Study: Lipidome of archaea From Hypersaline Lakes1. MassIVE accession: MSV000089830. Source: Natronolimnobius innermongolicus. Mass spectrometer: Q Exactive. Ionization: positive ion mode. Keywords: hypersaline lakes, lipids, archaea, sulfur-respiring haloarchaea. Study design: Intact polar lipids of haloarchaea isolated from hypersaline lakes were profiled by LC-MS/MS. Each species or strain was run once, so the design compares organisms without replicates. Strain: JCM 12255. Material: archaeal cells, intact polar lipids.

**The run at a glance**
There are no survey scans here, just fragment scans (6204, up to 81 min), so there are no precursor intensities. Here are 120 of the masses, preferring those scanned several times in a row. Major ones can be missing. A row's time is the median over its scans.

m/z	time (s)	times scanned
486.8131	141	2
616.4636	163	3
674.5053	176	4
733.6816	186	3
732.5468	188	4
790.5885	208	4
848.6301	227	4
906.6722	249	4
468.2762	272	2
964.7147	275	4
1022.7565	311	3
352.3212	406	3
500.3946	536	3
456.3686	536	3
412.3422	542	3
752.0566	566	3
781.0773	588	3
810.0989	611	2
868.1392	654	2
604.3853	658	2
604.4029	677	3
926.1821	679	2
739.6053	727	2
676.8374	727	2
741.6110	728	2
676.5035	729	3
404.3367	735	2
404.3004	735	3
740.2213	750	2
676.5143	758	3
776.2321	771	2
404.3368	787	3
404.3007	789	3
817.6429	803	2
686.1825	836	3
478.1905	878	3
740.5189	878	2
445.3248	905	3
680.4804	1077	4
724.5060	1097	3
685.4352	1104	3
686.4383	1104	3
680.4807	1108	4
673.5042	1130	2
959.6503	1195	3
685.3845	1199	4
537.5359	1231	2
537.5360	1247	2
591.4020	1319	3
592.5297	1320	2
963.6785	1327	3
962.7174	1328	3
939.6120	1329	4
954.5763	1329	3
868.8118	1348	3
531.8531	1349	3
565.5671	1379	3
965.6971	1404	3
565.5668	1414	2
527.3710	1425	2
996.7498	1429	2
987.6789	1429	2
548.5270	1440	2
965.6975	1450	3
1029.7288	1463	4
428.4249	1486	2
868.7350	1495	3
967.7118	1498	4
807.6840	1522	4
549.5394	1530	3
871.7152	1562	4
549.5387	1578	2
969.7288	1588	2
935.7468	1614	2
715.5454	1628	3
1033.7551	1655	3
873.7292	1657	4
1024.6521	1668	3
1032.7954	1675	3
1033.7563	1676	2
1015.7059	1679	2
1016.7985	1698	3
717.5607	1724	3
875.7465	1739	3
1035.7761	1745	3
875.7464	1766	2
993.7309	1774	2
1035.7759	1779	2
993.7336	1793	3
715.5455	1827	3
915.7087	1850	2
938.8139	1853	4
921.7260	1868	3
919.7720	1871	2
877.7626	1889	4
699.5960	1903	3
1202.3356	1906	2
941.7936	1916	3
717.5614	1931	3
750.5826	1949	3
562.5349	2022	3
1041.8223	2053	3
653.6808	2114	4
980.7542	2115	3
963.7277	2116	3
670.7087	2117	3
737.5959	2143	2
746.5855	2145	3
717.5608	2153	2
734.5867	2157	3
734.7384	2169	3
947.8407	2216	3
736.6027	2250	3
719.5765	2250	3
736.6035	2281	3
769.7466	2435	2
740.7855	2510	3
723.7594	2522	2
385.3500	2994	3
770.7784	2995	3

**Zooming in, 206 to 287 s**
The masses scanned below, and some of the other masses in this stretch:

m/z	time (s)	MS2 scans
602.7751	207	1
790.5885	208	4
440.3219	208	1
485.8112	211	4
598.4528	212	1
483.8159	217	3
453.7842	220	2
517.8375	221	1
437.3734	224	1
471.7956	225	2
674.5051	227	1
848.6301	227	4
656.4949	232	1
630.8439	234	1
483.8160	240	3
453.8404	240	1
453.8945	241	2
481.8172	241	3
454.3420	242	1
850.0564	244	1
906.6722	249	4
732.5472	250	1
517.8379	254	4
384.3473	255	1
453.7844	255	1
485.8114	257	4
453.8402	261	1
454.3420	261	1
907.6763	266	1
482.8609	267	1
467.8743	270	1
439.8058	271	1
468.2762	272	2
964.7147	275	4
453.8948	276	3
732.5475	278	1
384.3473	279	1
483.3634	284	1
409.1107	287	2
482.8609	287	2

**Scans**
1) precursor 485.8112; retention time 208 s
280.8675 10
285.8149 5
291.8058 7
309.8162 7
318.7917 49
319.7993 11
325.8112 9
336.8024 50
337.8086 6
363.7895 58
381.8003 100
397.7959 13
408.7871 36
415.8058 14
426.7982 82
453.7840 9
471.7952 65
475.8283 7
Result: Reads as inorganic or metal-containing ion. Confidence 0.80.

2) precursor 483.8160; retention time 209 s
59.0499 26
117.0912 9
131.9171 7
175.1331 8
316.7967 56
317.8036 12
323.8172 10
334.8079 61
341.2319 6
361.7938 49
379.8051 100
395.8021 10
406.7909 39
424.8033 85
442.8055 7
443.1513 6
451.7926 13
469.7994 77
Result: Reads as inorganic or metal-containing ion. Confidence 0.80.

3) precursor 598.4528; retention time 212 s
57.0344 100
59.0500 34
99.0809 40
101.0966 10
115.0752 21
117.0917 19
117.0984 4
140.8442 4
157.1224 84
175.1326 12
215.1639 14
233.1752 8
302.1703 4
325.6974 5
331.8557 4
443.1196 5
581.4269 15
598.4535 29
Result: Ion C30H64NO10+, likely [M+NH4]+ of C30H60O10; structure open. Confidence 0.95.
Peak formulas, by exact mass: m/z 598.4535 C30H64NO10+ (precursor); m/z 581.4269 C30H61O10+ (loss of NH3); m/z 233.1752 C12H25O4+; m/z 157.1224 C9H17O2+; m/z 117.0917 C6H13O2+; m/z 115.0752 C6H11O2+; m/z 101.0966 C6H13O+; m/z 99.0809 C6H11O+; m/z 59.0500 C3H7O+; m/z 57.0344 C3H5O+
Possible structures for C30H60O10 [M+NH4]+ (probability): C=CCOCC(C)OCC(C)OCC(C)OCC(C)OCC(C)OCC(C)OCC(C)OCC(C)OCC(C)O (in silico): 8%; C=CCOC(C)COC(C)COC(C)COC(C)COC(C)COC(C)COC(C)COC(C)COC(C)CO (in silico): 8%; something else: 84%

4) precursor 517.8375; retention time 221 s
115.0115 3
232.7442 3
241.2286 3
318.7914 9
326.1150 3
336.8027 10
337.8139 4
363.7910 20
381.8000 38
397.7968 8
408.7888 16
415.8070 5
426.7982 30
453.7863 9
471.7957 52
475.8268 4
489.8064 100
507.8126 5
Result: Reads as inorganic or metal-containing ion. Confidence 0.80.

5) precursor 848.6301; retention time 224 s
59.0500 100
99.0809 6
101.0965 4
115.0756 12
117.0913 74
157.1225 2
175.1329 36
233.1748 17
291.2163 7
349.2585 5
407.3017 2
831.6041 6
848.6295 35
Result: [M+NH4]+ of C42H86O15; a weak lead is CC(O)COC(C)COC(C)COC(C)COC(C)COC(C)COC(C)COC(C)COC(C)COC(C)COC(C)COC(C)COC(C)COC(C)CO or something close to it. Confidence 0.52. Class: Organooxygen compounds.
Peak formulas, by exact mass: m/z 848.6295 C42H90NO15+ (precursor); m/z 175.1329 C9H19O3+; m/z 117.0913 C6H13O2+; m/z 115.0756 C6H11O2+; m/z 101.0965 C6H13O+; m/z 99.0809 C6H11O+; m/z 59.0500 C3H7O+
Possible structures for C42H86O15 [M+NH4]+ (probability): CC(O)COC(C)COC(C)COC(C)COC(C)COC(C)COC(C)COC(C)COC(C)COC(C)COC(C)COC(C)COC(C)COC(C)CO: 46%; something else: 54%

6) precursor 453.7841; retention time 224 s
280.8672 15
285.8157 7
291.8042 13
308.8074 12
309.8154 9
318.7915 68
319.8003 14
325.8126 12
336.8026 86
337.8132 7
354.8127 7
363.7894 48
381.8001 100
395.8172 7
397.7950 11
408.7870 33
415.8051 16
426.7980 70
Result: Reads as inorganic or metal-containing ion. Confidence 0.80.

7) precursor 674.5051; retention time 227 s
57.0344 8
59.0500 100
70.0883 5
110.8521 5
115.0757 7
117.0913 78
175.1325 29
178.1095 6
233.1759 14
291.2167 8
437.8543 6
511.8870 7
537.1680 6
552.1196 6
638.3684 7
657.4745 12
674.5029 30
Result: Likely PPG (11), CC(O)COC(C)COC(C)COC(C)COC(C)COC(C)COC(C)COC(C)COC(C)COC(C)COC(C)CO (C33H68O12, [M+NH4]+). Confidence 0.71. Class: Organooxygen compounds.
Peak formulas, by exact mass: m/z 674.5029 C33H72NO12+ (precursor); m/z 233.1759 C12H25O4+; m/z 117.0913 C6H13O2+; m/z 115.0757 C6H11O2+; m/z 59.0500 C3H7O+; m/z 57.0344 C3H5O+
Possible structures for C33H68O12 [M+NH4]+ (probability): PPG (11), CC(O)COC(C)COC(C)COC(C)COC(C)COC(C)COC(C)COC(C)COC(C)COC(C)COC(C)CO: 71%; something else: 29%

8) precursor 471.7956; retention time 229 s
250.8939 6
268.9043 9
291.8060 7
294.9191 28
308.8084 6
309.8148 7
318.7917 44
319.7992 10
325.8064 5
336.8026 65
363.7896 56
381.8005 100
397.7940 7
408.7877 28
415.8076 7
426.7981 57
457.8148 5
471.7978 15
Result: Reads as inorganic or metal-containing ion. Confidence 0.80.

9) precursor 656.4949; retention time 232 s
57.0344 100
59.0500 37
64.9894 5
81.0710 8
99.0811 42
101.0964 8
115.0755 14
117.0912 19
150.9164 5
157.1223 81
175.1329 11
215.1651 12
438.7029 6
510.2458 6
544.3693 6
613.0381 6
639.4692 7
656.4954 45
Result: Ion C33H70NO11+, likely [M+NH4]+ of C33H66O11; structure open. Confidence 0.95. Class: Organooxygen compounds.
Peak formulas, by exact mass: m/z 656.4954 C33H70NO11+ (precursor); m/z 639.4692 C33H67O11+ (loss of NH3); m/z 215.1651 C12H23O3+; m/z 175.1329 C9H19O3+; m/z 157.1223 C9H17O2+; m/z 117.0912 C6H13O2+; m/z 115.0755 C6H11O2+; m/z 101.0964 C6H13O+; m/z 99.0811 C6H11O+; m/z 81.0710 C6H9+; m/z 59.0500 C3H7O+; m/z 57.0344 C3H5O+
Possible structures for C33H66O11 [M+NH4]+ (probability): C=CCOCC(C)OCC(C)OCC(C)OCC(C)OCC(C)OCC(C)OCC(C)OCC(C)OCC(C)OCC(C)O (in silico): 10%; C=CCOC(C)COC(C)COC(C)COC(C)COC(C)COC(C)COC(C)COC(C)COC(C)COC(C)CO (in silico): 8%; CCC(C)(C)C(=O)OCC(C)OCC(C)OCC(C)OCC(C)OCC(C)OCC(C)OCC(C)OCC(C)OCC(C)O: 3%; C=CCOCCCOCCCOCCCOCCCOCCCOCCCOCCCOCCCOCCCOCC(C)O: 3%; something else: 76%

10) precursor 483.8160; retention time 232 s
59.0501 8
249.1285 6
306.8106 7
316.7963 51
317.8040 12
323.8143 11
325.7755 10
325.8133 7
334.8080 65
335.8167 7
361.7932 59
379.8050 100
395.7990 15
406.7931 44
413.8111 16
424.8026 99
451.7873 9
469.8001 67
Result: Reads as inorganic or metal-containing ion. Confidence 0.80.

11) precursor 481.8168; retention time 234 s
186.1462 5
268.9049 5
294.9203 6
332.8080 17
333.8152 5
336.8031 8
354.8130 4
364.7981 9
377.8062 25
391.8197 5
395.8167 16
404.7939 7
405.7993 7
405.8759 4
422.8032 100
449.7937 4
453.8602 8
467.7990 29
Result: Reads as inorganic or metal-containing ion. Confidence 0.80.

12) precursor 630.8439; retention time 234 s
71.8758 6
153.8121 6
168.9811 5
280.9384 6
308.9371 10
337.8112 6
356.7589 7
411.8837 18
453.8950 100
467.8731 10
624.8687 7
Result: Reads as inorganic or metal-containing ion. Confidence 0.80.

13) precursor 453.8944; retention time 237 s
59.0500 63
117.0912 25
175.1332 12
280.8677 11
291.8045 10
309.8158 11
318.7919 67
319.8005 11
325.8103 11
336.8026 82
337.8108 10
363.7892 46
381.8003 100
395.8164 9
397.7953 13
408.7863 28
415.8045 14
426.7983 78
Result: Reads as inorganic or metal-containing ion. Confidence 0.80.

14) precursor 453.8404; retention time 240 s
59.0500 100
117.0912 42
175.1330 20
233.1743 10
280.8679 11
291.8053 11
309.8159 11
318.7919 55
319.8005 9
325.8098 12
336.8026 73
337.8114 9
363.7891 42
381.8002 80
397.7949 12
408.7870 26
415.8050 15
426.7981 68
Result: Reads as inorganic or metal-containing ion. Confidence 0.80.

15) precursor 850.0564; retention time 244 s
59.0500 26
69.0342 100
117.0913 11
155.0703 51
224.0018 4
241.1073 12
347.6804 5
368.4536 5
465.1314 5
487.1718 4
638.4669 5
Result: Fragments with one fitting formula: 117.0913 C6H13O2+, 69.0342 C4H5O+, 59.0500 C3H7O+. Formula: undetermined. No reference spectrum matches.

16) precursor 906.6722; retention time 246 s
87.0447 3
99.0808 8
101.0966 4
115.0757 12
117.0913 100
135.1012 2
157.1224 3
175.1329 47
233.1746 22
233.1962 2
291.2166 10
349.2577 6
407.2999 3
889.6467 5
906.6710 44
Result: Likely CC(O)COC(C)COC(C)COC(C)COC(C)COC(C)COC(C)COC(C)COC(C)COC(C)COC(C)COC(C)COC(C)COC(C)COC(C)CO (C45H92O16, [M+NH4]+). Confidence 0.76. Class: Organooxygen compounds.
Peak formulas, by exact mass: m/z 906.6710 C45H96NO16+ (precursor); m/z 175.1329 C9H19O3+; m/z 117.0913 C6H13O2+; m/z 115.0757 C6H11O2+; m/z 101.0966 C6H13O+; m/z 99.0808 C6H11O+
Possible structures for C45H92O16 [M+NH4]+ (probability): CC(O)COC(C)COC(C)COC(C)COC(C)COC(C)COC(C)COC(C)COC(C)COC(C)COC(C)COC(C)COC(C)COC(C)COC(C)CO: 76%; something else: 24%

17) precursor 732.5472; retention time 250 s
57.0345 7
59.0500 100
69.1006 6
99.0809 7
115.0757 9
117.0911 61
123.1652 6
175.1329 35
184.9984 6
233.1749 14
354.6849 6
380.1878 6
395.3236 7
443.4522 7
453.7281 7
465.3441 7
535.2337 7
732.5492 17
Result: Tentatively PPG (12), CC(O)COC(C)COC(C)COC(C)COC(C)COC(C)COC(C)COC(C)COC(C)COC(C)COC(C)COC(C)CO (C36H74O13, [M+NH4]+). Confidence 0.66. Class: Organooxygen compounds.
Peak formulas, by exact mass: m/z 732.5492 C36H78NO13+ (precursor); m/z 233.1749 C12H25O4+; m/z 175.1329 C9H19O3+; m/z 117.0911 C6H13O2+; m/z 115.0757 C6H11O2+; m/z 99.0809 C6H11O+; m/z 59.0500 C3H7O+; m/z 57.0345 C3H5O+
Possible structures for C36H74O13 [M+NH4]+ (probability): PPG (12), CC(O)COC(C)COC(C)COC(C)COC(C)COC(C)COC(C)COC(C)COC(C)COC(C)COC(C)COC(C)CO: 66%; something else: 34%

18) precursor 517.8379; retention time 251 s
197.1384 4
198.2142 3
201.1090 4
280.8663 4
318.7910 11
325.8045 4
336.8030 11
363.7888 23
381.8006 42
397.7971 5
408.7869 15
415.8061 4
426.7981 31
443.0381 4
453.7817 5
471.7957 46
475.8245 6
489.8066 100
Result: Reads as inorganic or metal-containing ion. Confidence 0.80.

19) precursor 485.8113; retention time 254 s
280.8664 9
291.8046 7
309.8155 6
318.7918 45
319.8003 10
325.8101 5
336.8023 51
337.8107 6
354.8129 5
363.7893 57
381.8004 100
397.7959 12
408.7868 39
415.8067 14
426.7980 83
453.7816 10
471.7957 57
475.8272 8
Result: Reads as inorganic or metal-containing ion. Confidence 0.80.

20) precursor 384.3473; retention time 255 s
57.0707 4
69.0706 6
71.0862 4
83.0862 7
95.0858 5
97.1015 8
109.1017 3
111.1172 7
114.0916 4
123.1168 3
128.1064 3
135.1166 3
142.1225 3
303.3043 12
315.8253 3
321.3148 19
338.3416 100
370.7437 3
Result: Fragments with one fitting formula: 111.1172 C8H15+, 97.1015 C7H13+, 83.0862 C6H11+, 69.0706 C5H9+. Formula: undetermined. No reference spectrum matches.

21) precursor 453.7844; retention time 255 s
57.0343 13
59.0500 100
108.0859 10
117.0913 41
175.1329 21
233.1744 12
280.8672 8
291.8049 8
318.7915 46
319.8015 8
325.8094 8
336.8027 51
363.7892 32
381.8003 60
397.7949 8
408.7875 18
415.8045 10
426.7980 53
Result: Reads as inorganic or metal-containing ion. A better scan would help confirm this. Confidence 0.78.

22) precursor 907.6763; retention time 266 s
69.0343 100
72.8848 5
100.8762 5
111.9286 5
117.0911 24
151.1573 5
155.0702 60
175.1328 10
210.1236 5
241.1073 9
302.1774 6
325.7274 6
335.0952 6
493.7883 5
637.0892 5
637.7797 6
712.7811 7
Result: Fragments with one fitting formula: 117.0911 C6H13O2+, 69.0343 C4H5O+. Formula: undetermined. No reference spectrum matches.

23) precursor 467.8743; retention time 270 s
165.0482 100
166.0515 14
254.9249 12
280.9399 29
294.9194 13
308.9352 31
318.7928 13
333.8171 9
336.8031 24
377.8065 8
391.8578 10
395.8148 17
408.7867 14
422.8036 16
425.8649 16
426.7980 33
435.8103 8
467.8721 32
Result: Reads as inorganic or metal-containing ion. Confidence 0.65.

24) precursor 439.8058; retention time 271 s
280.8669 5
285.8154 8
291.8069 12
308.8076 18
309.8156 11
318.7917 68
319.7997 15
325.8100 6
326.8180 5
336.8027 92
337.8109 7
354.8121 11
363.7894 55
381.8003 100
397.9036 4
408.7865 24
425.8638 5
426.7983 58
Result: Reads as inorganic or metal-containing ion. Confidence 0.80.

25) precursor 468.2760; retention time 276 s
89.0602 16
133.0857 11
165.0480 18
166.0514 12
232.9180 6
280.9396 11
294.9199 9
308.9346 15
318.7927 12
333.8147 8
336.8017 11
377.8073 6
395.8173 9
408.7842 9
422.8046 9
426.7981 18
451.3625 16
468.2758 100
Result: Fragments with one fitting formula: 89.0602 C4H9O2+. Commonly read as 89.0602 (polyethylene glycol unit), though other structures fit. Formula: undetermined. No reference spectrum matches.

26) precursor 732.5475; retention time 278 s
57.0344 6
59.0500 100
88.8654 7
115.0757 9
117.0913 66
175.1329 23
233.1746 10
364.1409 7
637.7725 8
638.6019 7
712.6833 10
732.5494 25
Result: Tentatively PPG (12), CC(O)COC(C)COC(C)COC(C)COC(C)COC(C)COC(C)COC(C)COC(C)COC(C)COC(C)COC(C)CO (C36H74O13, [M+NH4]+). Confidence 0.67.
Peak formulas, by exact mass: m/z 732.5494 C36H78NO13+ (precursor); m/z 175.1329 C9H19O3+; m/z 117.0913 C6H13O2+; m/z 115.0757 C6H11O2+; m/z 59.0500 C3H7O+; m/z 57.0344 C3H5O+
Possible structures for C36H74O13 [M+NH4]+ (probability): PPG (12), CC(O)COC(C)COC(C)COC(C)COC(C)COC(C)COC(C)COC(C)COC(C)COC(C)COC(C)COC(C)CO: 67%; something else: 33%

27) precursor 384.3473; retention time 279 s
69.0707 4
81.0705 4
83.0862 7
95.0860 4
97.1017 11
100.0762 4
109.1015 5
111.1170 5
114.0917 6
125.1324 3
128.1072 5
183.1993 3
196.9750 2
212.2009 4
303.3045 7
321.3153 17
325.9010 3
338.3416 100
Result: Ion formula C23H46NO3+; adduct and structure open.

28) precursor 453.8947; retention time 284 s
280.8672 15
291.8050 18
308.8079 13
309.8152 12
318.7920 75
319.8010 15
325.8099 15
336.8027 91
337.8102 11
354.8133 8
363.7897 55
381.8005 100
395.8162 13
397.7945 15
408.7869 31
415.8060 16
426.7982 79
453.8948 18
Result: Reads as inorganic or metal-containing ion. Confidence 0.80.

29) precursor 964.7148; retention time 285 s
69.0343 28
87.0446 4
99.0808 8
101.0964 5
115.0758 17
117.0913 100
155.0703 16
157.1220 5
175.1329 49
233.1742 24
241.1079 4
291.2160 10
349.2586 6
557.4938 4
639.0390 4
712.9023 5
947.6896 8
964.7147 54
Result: Likely CC(O)COC(C)COC(C)COC(C)COC(C)COC(C)COC(C)COC(C)COC(C)COC(C)COC(C)COC(C)COC(C)COC(C)COC(C)COC(C)CO (C48H98O17, [M+NH4]+). Confidence 0.72. Class: Organooxygen compounds.
Peak formulas, by exact mass: m/z 964.7147 C48H102NO17+ (precursor); m/z 947.6896 C48H99O17+ (loss of NH3); m/z 175.1329 C9H19O3+; m/z 155.0703 C8H11O3+; m/z 117.0913 C6H13O2+; m/z 115.0758 C6H11O2+; m/z 101.0964 C6H13O+; m/z 99.0808 C6H11O+; m/z 69.0343 C4H5O+
Possible structures for C48H98O17 [M+NH4]+ (probability): CC(O)COC(C)COC(C)COC(C)COC(C)COC(C)COC(C)COC(C)COC(C)COC(C)COC(C)COC(C)COC(C)COC(C)COC(C)COC(C)CO: 72%; something else: 28%

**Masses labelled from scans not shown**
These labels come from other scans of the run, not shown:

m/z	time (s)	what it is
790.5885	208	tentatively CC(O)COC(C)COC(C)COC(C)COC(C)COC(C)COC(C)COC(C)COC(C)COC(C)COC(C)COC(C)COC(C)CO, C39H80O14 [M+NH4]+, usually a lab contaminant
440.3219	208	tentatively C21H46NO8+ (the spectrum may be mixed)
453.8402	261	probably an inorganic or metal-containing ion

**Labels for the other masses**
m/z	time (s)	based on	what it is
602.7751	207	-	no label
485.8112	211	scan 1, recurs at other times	probably an inorganic or metal-containing ion (perhaps background, or a peak's tail)
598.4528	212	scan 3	probably C30H60O10 [M+NH4]+
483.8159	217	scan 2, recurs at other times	probably an inorganic or metal-containing ion (perhaps background, or a peak's tail)
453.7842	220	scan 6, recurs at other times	probably an inorganic or metal-containing ion (perhaps background, or a peak's tail)
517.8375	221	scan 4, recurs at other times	probably an inorganic or metal-containing ion (perhaps background, or a peak's tail)
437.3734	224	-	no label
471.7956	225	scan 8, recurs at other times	probably an inorganic or metal-containing ion (perhaps background, or a peak's tail)
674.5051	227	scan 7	likely PPG (11), C33H68O12 [M+NH4]+, usually a lab contaminant
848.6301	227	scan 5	tentatively CC(O)COC(C)COC(C)COC(C)COC(C)COC(C)COC(C)COC(C)COC(C)COC(C)COC(C)COC(C)COC(C)COC(C)CO or an isomer, C42H86O15 [M+NH4]+, usually a lab contaminant
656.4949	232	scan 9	probably C33H66O11 [M+NH4]+
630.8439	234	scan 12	probably an inorganic or metal-containing ion
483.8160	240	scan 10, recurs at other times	probably an inorganic or metal-containing ion (perhaps background, or a peak's tail)
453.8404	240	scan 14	probably an inorganic or metal-containing ion
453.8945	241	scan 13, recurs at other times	probably an inorganic or metal-containing ion (perhaps background, or a peak's tail)
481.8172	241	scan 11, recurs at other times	probably an inorganic or metal-containing ion (perhaps background, or a peak's tail)
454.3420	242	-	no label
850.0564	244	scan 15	no label
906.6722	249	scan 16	likely CC(O)COC(C)COC(C)COC(C)COC(C)COC(C)COC(C)COC(C)COC(C)COC(C)COC(C)COC(C)COC(C)COC(C)COC(C)CO, C45H92O16 [M+NH4]+, usually a lab contaminant
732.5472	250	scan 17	tentatively PPG (12), C36H74O13 [M+NH4]+, usually a lab contaminant
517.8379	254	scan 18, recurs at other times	probably an inorganic or metal-containing ion (perhaps background, or a peak's tail)
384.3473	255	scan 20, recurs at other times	no label (perhaps background, or a peak's tail)
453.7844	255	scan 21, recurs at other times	probably an inorganic or metal-containing ion (perhaps background, or a peak's tail)
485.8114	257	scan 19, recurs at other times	probably an inorganic or metal-containing ion (perhaps background, or a peak's tail)
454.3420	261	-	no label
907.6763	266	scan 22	no label
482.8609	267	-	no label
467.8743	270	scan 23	probably an inorganic or metal-containing ion
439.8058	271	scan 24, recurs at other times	probably an inorganic or metal-containing ion (perhaps background, or a peak's tail)
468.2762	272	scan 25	no label
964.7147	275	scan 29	likely CC(O)COC(C)COC(C)COC(C)COC(C)COC(C)COC(C)COC(C)COC(C)COC(C)COC(C)COC(C)COC(C)COC(C)COC(C)COC(C)CO, C48H98O17 [M+NH4]+, usually a lab contaminant
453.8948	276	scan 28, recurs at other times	probably an inorganic or metal-containing ion (perhaps background, or a peak's tail)
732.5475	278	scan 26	tentatively PPG (12), C36H74O13 [M+NH4]+, usually a lab contaminant
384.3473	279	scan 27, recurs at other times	probably C23H46NO3+ (perhaps background, or a peak's tail)
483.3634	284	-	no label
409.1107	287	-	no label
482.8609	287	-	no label